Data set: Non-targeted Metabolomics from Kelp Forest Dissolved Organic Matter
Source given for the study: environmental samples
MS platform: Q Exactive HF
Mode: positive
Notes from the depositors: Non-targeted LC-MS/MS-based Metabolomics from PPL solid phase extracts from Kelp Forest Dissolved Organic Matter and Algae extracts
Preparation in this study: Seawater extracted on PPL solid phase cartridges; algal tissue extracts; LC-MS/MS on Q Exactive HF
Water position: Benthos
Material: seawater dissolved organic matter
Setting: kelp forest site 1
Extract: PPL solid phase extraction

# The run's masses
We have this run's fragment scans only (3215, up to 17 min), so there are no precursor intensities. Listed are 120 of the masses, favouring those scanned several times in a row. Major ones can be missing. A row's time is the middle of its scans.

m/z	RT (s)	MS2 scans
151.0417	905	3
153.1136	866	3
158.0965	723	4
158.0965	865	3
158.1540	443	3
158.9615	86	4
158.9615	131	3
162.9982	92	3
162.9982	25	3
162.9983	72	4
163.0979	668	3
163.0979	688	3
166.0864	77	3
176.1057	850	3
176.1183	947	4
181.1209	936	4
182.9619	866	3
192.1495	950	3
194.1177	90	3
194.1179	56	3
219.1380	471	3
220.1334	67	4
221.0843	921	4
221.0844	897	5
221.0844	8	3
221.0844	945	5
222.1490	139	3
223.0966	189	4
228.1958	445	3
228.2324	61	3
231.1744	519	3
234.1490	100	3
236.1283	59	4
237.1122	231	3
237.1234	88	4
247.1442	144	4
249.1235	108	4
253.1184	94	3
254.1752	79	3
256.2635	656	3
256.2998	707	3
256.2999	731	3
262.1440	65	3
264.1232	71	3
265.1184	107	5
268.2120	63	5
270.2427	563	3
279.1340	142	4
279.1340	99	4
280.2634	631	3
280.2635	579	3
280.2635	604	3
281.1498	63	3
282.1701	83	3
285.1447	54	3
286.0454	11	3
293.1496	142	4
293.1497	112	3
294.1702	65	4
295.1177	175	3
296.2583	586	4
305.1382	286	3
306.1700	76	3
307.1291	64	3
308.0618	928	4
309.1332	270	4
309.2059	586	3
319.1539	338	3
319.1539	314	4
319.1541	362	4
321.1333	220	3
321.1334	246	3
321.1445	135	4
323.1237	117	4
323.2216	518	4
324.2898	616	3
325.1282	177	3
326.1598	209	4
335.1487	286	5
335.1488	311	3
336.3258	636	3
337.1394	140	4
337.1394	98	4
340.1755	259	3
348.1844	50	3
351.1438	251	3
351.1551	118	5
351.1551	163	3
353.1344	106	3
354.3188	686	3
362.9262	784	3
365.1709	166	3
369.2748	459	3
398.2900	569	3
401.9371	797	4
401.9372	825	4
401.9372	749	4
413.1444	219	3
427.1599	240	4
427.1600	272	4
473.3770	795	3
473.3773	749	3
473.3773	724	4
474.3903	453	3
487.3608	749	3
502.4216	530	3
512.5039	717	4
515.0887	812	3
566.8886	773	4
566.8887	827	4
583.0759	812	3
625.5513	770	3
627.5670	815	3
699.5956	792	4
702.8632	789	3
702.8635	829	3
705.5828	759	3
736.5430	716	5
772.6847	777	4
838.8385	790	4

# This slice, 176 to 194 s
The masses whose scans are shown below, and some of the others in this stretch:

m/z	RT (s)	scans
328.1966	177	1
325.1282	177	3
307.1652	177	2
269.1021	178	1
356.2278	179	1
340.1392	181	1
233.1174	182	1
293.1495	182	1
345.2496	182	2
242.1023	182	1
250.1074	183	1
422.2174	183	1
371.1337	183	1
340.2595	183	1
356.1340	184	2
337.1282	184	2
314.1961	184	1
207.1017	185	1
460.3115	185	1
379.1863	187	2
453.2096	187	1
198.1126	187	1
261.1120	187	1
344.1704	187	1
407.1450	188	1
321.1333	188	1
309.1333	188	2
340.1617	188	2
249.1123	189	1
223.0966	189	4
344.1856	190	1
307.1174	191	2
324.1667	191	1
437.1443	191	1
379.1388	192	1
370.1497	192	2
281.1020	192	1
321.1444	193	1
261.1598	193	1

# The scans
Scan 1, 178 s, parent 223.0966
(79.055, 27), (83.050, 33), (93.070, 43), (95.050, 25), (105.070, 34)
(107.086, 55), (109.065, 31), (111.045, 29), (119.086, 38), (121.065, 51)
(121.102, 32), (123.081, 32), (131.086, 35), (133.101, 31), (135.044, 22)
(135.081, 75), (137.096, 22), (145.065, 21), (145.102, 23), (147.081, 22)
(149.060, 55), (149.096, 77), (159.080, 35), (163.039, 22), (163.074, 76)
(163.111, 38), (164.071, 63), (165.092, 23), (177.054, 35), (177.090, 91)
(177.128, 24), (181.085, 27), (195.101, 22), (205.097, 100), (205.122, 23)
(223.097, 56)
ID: Ion formula C12H15O4+; adduct and structure open. Estimated probability 1.00.
Fragment ions:
- 223.097 = precursor
- 195.101 = C11H15O3+ loss of CO
- 165.092 = C10H13O2+ loss of C2H2O2
- 163.039 = C9H7O3+ loss of C3H8O
- 159.080 = C11H11O+ loss of CH2O2 + H2O
- 149.096 = C10H13O+ loss of C2H2O3
- 149.060 = C9H9O2+ loss of C3H6O2
- 147.081 = C10H11O+ loss of C2H4O3
- 145.102 = C11H13+ loss of CH2O4
- 145.065 = C10H9O+ loss of C2H6O3
- 137.096 = C9H13O+ loss of C3H2O3
- 135.081 = C9H11O+ loss of C3H4O3
- 135.044 = C8H7O2+ loss of C4H8O2
- 133.101 = C10H13+ loss of C2H2O4
- 131.086 = C10H11+ loss of C2H4O4
- 123.081 = C8H11O+
- 121.102 = C9H13+
- 121.065 = C8H9O+
- 119.086 = C9H11+
- 111.045 = C6H7O2+
- 109.065 = C7H9O+
- 107.086 = C8H11+
- 105.070 = C8H9+
- 95.050 = C6H7O+
- 93.070 = C7H9+
- 83.050 = C5H7O+
- 79.055 = C6H7+

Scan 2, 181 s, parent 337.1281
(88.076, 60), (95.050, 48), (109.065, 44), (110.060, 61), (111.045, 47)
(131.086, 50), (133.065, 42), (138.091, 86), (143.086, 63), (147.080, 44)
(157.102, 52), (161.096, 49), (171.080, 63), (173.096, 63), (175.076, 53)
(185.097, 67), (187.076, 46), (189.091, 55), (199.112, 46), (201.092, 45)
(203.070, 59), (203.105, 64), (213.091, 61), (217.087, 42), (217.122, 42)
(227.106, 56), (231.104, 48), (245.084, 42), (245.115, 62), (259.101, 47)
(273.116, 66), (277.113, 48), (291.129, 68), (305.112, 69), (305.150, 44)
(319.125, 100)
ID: Tentative composition C17H21O7+. Estimated probability 0.65.
Fragment ions:
- 217.122 = C14H17O2+
- 217.087 = C13H13O3+
- 213.091 = C14H13O2+
- 203.070 = C12H11O3+
- 201.092 = C13H13O2+
- 199.112 = C14H15O+
- 189.091 = C12H13O2+
- 187.076 = C12H11O2+
- 185.097 = C13H13O+
- 175.076 = C11H11O2+
- 173.096 = C12H13O+
- 161.096 = C11H13O+
- 157.102 = C12H13+
- 147.080 = C10H11O+
- 143.086 = C11H11+
- 133.065 = C9H9O+
- 131.086 = C10H11+
- 111.045 = C6H7O2+
- 109.065 = C7H9O+
- 95.050 = C6H7O+

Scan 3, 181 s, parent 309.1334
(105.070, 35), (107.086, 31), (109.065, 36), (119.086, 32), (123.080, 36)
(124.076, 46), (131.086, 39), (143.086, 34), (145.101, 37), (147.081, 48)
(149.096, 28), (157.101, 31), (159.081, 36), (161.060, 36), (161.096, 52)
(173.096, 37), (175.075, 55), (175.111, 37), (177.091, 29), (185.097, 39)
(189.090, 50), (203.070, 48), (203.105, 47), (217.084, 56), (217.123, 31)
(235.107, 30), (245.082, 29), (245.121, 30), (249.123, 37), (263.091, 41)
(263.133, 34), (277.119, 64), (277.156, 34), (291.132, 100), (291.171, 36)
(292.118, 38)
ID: Tentative composition C16H21O6+. Estimated probability 0.84.
Fragment ions:
- 245.082 = C14H13O4+
- 217.123 = C14H17O2+ loss of C2H4O4
- 203.070 = C12H11O3+
- 185.097 = C13H13O+
- 177.091 = C11H13O2+
- 175.111 = C12H15O+
- 175.075 = C11H11O2+
- 173.096 = C12H13O+
- 161.096 = C11H13O+
- 161.060 = C10H9O2+
- 159.081 = C11H11O+
- 157.101 = C12H13+
- 149.096 = C10H13O+
- 147.081 = C10H11O+
- 145.101 = C11H13+
- 143.086 = C11H11+
- 131.086 = C10H11+
- 123.080 = C8H11O+
- 119.086 = C9H11+
- 109.065 = C7H9O+
- 107.086 = C8H11+
- 105.070 = C8H9+

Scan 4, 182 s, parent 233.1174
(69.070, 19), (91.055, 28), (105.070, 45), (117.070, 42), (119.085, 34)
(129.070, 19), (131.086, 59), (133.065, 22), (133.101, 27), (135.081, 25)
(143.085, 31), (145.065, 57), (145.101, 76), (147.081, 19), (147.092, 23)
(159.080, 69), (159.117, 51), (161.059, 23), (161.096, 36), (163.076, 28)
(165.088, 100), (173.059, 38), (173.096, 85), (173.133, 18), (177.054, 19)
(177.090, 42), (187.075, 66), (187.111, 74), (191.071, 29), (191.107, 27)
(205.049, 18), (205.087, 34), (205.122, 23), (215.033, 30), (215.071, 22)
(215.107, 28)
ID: Precursor loses C2H4 to 205.087, CH2O2 to 187.111, C2H4O2 to 173.096, C2H2O3 to 159.117. By mass alone: 173.133 C13H17+, 159.117 C12H15+, 159.080 C11H11O+, 147.081 C10H11O+, 145.101 C11H13+, 145.065 C10H9O+, 135.081 C9H11O+, 133.101 C10H13+, 133.065 C9H9O+, 131.086 C10H11+, 129.070 C10H9+, 119.085 C9H11+, 117.070 C9H9+, 105.070 C8H9+, 91.055 C7H7+, 69.070 C5H9+. Often a marker: 91.055 (benzyl or tropylium); isomers are possible.

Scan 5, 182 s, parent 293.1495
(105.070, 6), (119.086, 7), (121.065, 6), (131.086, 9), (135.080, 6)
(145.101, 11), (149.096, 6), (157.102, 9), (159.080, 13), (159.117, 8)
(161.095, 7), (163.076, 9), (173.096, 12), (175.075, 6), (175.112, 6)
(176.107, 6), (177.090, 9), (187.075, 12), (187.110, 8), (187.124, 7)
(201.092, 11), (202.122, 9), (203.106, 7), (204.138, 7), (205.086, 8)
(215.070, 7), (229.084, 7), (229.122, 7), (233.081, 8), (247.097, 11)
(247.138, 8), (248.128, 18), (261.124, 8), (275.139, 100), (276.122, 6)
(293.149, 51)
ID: Precursor loses H2O to 275.139, CH3NO to 248.128. Candidate ion formulas, none certain: C15H21N2O4+ 0.92. Top candidate: [M+H]+ of C15H20N2O4. Under C15H21N2O4+: fragments: 275.139 C15H19N2O3+, 261.124 C14H17N2O3+, 248.128 C14H18NO3+, 247.097 C14H15O4+, 233.081 C13H13O4+, 205.086 C12H13O3+, 204.138 C13H18NO+, 202.122 C13H16NO+, 201.092 C13H13O2+, 187.124 C12H15N2+, 187.075 C12H11O2+, 176.107 C11H14NO+, 175.112 C12H15O+, 175.075 C11H11O2+, 173.096 C12H13O+, 163.076 C10H11O2+, 159.117 C12H15+, 159.080 C11H11O+, 157.102 C12H13+, 149.096 C10H13O+, 145.101 C11H13+, 135.080 C9H11O+, 131.086 C10H11+, 121.065 C8H9O+, 119.086 C9H11+, 105.070 C8H9+.

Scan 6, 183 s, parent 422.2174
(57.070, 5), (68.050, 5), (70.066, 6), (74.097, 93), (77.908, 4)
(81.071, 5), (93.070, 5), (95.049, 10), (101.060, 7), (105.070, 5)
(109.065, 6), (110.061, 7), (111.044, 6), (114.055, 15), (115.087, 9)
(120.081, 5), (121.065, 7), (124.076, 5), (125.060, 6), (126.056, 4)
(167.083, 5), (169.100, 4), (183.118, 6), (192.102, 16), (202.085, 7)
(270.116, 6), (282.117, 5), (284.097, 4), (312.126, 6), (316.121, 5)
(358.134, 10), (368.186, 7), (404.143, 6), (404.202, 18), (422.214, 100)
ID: By mass alone: 125.060 C7H9O2+, 124.076 C7H10NO+, 121.065 C8H9O+, 120.081 C8H10N+, 115.087 C5H11N2O+, 114.055 C5H8NO2+, 111.044 C6H7O2+, 109.065 C7H9O+, 105.070 C8H9+, 101.060 C5H9O2+, 95.049 C6H7O+, 93.070 C7H9+, 74.097 C4H12N+, 57.070 C4H9+.

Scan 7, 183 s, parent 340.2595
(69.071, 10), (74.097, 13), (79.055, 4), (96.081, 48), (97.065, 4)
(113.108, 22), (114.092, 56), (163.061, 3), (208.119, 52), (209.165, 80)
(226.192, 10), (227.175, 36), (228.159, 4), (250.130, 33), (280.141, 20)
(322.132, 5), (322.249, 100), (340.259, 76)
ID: Likely formula C18H33N3O3 ([M+H]+, ion C18H34N3O3+). Estimated probability 0.79.
Ranked candidates:
- O=C1CCCCCNC(=O)CCCCCNC(=O)CCCCCN1 as [M+H]+: 19%
- 6-[6-(6-aminohexanoylamino)hexanoylamino]hexanoic acid, NCCCCCC(=O)NCCCCCC(=O)NCCCCCC(=O)O as [M+H-H2O]+: 12%
- none of these: 69%
Fragment ions:
- 340.259 = precursor
- 227.175 = C12H23N2O2+
- 226.192 = C12H24N3O+
- 209.165 = C12H21N2O+
- 114.092 = C6H12NO+
- 113.108 = C6H13N2+
- 97.065 = C6H9O+
- 96.081 = C6H10N+
- 74.097 = C4H12N+
- 69.071 = C5H9+

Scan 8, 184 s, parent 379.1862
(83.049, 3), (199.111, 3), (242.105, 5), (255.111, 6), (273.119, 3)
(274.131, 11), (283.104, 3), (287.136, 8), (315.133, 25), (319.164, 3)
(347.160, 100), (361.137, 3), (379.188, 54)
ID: Precursor loses CH4O to 347.160. Candidate ion formulas, none certain: C19H27N2O6+ 0.22.

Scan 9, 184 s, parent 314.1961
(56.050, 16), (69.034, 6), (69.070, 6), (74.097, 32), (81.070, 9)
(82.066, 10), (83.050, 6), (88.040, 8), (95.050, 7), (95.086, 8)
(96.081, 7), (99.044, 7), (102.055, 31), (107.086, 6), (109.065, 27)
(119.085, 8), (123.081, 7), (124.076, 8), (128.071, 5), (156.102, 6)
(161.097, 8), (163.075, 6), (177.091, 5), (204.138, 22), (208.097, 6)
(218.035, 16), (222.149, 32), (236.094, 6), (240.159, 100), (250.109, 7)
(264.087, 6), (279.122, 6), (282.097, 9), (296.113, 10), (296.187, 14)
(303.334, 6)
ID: Precursor loses H2O to 296.187. By mass alone: 156.102 C8H14NO2+, 128.071 C6H10NO2+, 124.076 C7H10NO+, 123.081 C8H11O+, 109.065 C7H9O+, 107.086 C8H11+, 102.055 C4H8NO2+, 99.044 C5H7O2+, 96.081 C6H10N+, 95.086 C7H11+, 95.050 C6H7O+, 88.040 C3H6NO2+, 83.050 C5H7O+, 82.066 C5H8N+, 81.070 C6H9+, 74.097 C4H12N+, 69.070 C5H9+.

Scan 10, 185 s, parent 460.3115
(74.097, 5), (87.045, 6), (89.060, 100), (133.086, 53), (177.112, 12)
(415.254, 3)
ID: Tentative composition C20H46NO10+. Estimated probability 0.57.
Ranked candidates for C20H42O10 [M+NH4]+:
- CC(C)(C)OOCCOCCOCCOCCOCCOCCOCCOCCO (in silico): 10%
- PEG-10EO, CCOCCOCCOCCOCCOCCOCCOCCOCCOCCO: 4%
- none of these: 86%
Fragment ions:
- 177.112 = C8H17O4+
- 133.086 = C6H13O3+
- 89.060 = C4H9O2+
- 87.045 = C4H7O2+

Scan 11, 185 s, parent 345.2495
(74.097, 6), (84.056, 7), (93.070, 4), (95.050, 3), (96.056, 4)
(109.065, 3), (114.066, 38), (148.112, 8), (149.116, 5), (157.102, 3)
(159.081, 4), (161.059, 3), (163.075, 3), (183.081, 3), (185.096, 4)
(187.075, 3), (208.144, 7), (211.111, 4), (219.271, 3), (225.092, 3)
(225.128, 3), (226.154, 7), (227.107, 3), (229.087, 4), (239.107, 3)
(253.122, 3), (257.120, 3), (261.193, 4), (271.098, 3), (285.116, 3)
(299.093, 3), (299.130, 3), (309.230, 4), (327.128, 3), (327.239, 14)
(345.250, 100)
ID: Tentative composition C16H33N4O4+. Estimated probability 0.59.
Fragment ions:
- 345.250 = precursor
- 327.239 = C16H31N4O3+ loss of H2O
- 309.230 = C16H29N4O2+ loss of 2 H2O
- 261.193 = C11H25N4O3+ loss of C5H8O
- 187.075 = C12H11O2+
- 185.096 = C13H13O+
- 183.081 = C13H11O+
- 163.075 = C10H11O2+
- 159.081 = C11H11O+
- 157.102 = C12H13+
- 148.112 = C10H14N+
- 114.066 = C4H8N3O+
- 109.065 = C7H9O+
- 96.056 = C4H6N3+
- 95.050 = C6H7O+
- 93.070 = C7H9+
- 84.056 = C3H6N3+
- 74.097 = C4H12N+

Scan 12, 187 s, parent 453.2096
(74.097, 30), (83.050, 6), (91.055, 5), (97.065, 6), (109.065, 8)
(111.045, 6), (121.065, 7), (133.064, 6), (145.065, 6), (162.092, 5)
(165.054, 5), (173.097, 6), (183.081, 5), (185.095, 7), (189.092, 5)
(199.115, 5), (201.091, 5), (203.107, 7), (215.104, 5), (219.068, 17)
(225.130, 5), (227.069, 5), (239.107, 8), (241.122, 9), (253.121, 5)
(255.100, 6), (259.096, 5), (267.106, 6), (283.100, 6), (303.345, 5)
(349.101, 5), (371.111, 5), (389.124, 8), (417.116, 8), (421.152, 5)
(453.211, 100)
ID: Tentative composition C18H38KO10+. This ion alone may not settle the call.

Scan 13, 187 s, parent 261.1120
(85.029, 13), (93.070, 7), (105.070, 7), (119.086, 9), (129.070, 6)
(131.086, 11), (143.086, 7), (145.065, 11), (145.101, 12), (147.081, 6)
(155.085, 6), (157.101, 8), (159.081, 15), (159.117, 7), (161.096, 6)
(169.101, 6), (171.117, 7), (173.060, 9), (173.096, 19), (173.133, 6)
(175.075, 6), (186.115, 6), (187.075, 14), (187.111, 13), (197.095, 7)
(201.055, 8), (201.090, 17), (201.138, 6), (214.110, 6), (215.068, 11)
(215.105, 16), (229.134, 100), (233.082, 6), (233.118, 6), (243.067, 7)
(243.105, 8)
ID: Ion formula C15H17O4+; adduct and structure open.

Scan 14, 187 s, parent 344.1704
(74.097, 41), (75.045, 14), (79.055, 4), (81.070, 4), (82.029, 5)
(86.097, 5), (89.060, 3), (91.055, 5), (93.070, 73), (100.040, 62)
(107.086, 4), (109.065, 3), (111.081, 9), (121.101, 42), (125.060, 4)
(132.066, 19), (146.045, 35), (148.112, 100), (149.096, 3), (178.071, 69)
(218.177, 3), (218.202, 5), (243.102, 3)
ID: Likely formula C16H25NO7 ([M+H]+, ion C16H26NO7+). Estimated probability 0.90.
Ranked candidates for C16H25NO7 [M+H]+:
- COC(=O)CC(O)C(NCC=C(C)CCC=C(C)C(=O)O)C(=O)O (in silico): 11%
- none of these: 89%
Fragment ions:
- 178.071 = C6H12NO5+
- 148.112 = C10H14N+
- 146.045 = C5H8NO4+
- 132.066 = C5H10NO3+
- 125.060 = C7H9O2+
- 121.101 = C9H13+
- 111.081 = C7H11O+
- 107.086 = C8H11+
- 100.040 = C4H6NO2+
- 93.070 = C7H9+
- 91.055 = C7H7+
- 86.097 = C5H12N+
- 82.029 = C4H4NO+
- 81.070 = C6H9+
- 79.055 = C6H7+
- 75.045 = C3H7O2+
- 74.097 = C4H12N+

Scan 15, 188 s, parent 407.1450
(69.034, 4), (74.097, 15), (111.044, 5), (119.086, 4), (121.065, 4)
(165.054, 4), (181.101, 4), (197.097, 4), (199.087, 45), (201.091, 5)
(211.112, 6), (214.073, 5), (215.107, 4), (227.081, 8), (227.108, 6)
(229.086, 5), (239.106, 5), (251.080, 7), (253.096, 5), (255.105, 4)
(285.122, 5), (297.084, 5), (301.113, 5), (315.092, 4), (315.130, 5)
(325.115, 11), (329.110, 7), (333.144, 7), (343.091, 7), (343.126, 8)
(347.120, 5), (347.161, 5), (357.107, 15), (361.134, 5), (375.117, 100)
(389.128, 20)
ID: Tentative composition C19H23N2O8+. This ion alone may not settle the call.

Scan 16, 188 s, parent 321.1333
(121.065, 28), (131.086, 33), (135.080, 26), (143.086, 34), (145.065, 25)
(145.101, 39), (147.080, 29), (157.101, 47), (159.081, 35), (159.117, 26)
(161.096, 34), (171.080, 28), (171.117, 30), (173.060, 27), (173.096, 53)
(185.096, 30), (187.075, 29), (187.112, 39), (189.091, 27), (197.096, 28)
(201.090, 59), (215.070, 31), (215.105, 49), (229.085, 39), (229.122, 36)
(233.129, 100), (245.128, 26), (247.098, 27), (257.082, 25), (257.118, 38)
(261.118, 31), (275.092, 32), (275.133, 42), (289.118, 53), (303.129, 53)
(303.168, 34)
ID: Precursor loses C2H6O to 275.092, CH2O2 + H2O to 257.118, C6H10O5 to 159.081, C6H8O6 to 145.101. By mass alone: 171.117 C13H15+, 171.080 C12H11O+, 159.117 C12H15+, 159.081 C11H11O+, 157.101 C12H13+, 147.080 C10H11O+, 145.101 C11H13+, 145.065 C10H9O+, 143.086 C11H11+, 131.086 C10H11+, 121.065 C8H9O+.

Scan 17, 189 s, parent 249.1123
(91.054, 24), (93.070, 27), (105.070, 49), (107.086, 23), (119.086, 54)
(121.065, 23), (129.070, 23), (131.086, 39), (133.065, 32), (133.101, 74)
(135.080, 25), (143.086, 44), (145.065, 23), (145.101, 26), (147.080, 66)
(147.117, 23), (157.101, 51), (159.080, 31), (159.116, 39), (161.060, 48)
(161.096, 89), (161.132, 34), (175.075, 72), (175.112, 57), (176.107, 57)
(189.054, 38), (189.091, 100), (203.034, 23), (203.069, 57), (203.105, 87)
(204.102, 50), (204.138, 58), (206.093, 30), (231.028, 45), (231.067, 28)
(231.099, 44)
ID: Precursor loses C2H4O2 to 189.091, C2H2O3 to 175.112. By mass alone: 157.101 C12H13+, 143.086 C11H11+, 133.101 C10H13+, 133.065 C9H9O+, 131.086 C10H11+, 121.065 C8H9O+, 119.086 C9H11+, 107.086 C8H11+, 105.070 C8H9+, 93.070 C7H9+, 91.054 C7H7+. Often a marker: 91.054 (benzyl or tropylium); isomers are possible.

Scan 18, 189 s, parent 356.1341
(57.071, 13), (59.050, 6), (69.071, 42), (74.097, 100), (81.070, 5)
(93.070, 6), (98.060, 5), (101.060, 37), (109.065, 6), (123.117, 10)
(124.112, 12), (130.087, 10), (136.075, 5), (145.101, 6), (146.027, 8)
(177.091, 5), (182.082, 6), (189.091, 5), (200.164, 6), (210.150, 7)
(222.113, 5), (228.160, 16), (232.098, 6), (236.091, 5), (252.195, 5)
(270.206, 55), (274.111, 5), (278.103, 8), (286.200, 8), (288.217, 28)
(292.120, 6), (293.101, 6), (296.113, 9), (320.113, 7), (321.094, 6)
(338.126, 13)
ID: Tentative composition C16H22NO8+. Estimated probability 0.69.
Fragment ions:
- 320.113 = C16H18NO6+ loss of 2 H2O
- 296.113 = C14H18NO6+ loss of C2H4O2
- 278.103 = C14H16NO5+ loss of C2H6O3
- 232.098 = C13H14NO3+
- 222.113 = C12H16NO3+
- 210.150 = C12H20NO2+
- 189.091 = C12H13O2+
- 182.082 = C9H12NO3+
- 177.091 = C11H13O2+
- 145.101 = C11H13+
- 136.075 = C8H10NO+
- 130.087 = C6H12NO2+
- 124.112 = C8H14N+
- 123.117 = C9H15+
- 109.065 = C7H9O+
- 101.060 = C5H9O2+
- 98.060 = C5H8NO+
- 93.070 = C7H9+
- 81.070 = C6H9+
- 74.097 = C4H12N+
- 69.071 = C5H9+
- 59.050 = C3H7O+
- 57.071 = C4H9+

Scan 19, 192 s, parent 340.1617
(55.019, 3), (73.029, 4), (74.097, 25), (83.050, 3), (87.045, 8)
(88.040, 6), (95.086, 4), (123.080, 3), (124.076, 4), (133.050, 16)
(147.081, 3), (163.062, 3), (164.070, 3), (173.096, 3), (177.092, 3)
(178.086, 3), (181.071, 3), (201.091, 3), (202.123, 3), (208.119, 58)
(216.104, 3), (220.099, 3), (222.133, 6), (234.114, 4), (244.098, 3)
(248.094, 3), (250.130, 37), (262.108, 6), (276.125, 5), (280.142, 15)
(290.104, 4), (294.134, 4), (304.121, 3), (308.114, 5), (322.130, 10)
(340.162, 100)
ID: Precursor loses C2H4O2 to 280.142, C5H8O4 to 208.119. By mass alone: 173.096 C12H13O+, 133.050 C5H9O4+, 124.076 C7H10NO+, 123.080 C8H11O+, 95.086 C7H11+, 88.040 C3H6NO2+, 87.045 C4H7O2+, 83.050 C5H7O+, 74.097 C4H12N+, 73.029 C3H5O2+.

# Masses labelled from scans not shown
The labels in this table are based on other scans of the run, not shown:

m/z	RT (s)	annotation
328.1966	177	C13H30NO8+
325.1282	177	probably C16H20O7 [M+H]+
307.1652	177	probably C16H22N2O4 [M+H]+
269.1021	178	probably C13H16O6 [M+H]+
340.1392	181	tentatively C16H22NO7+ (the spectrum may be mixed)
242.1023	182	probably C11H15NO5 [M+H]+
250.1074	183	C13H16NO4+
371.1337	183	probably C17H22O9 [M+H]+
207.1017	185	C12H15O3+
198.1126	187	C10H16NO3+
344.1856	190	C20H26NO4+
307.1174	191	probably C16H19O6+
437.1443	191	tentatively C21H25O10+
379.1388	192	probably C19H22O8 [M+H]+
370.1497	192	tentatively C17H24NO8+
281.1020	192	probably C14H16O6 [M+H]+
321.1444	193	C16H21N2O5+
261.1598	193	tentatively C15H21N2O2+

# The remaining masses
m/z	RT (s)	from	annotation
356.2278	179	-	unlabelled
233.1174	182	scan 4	unlabelled
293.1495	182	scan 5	unlabelled
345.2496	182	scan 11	tentatively C16H33N4O4+
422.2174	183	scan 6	unlabelled
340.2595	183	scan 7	probably C18H33N3O3 [M+H]+
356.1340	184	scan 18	tentatively C16H22NO8+
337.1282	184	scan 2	tentatively C17H21O7+
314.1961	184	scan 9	unlabelled
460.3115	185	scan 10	tentatively C20H46NO10+, in a PEG-type series, so probably a contaminant
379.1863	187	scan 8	unlabelled
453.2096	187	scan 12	tentatively C18H38KO10+
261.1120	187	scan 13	probably C15H17O4+
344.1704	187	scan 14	probably C16H25NO7 [M+H]+
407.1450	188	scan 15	tentatively C19H23N2O8+
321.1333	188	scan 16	unlabelled
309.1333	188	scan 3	tentatively C16H21O6+
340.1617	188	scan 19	unlabelled
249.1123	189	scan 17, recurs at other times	unlabelled (perhaps background, or a peak's tail)
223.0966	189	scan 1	C12H15O4+
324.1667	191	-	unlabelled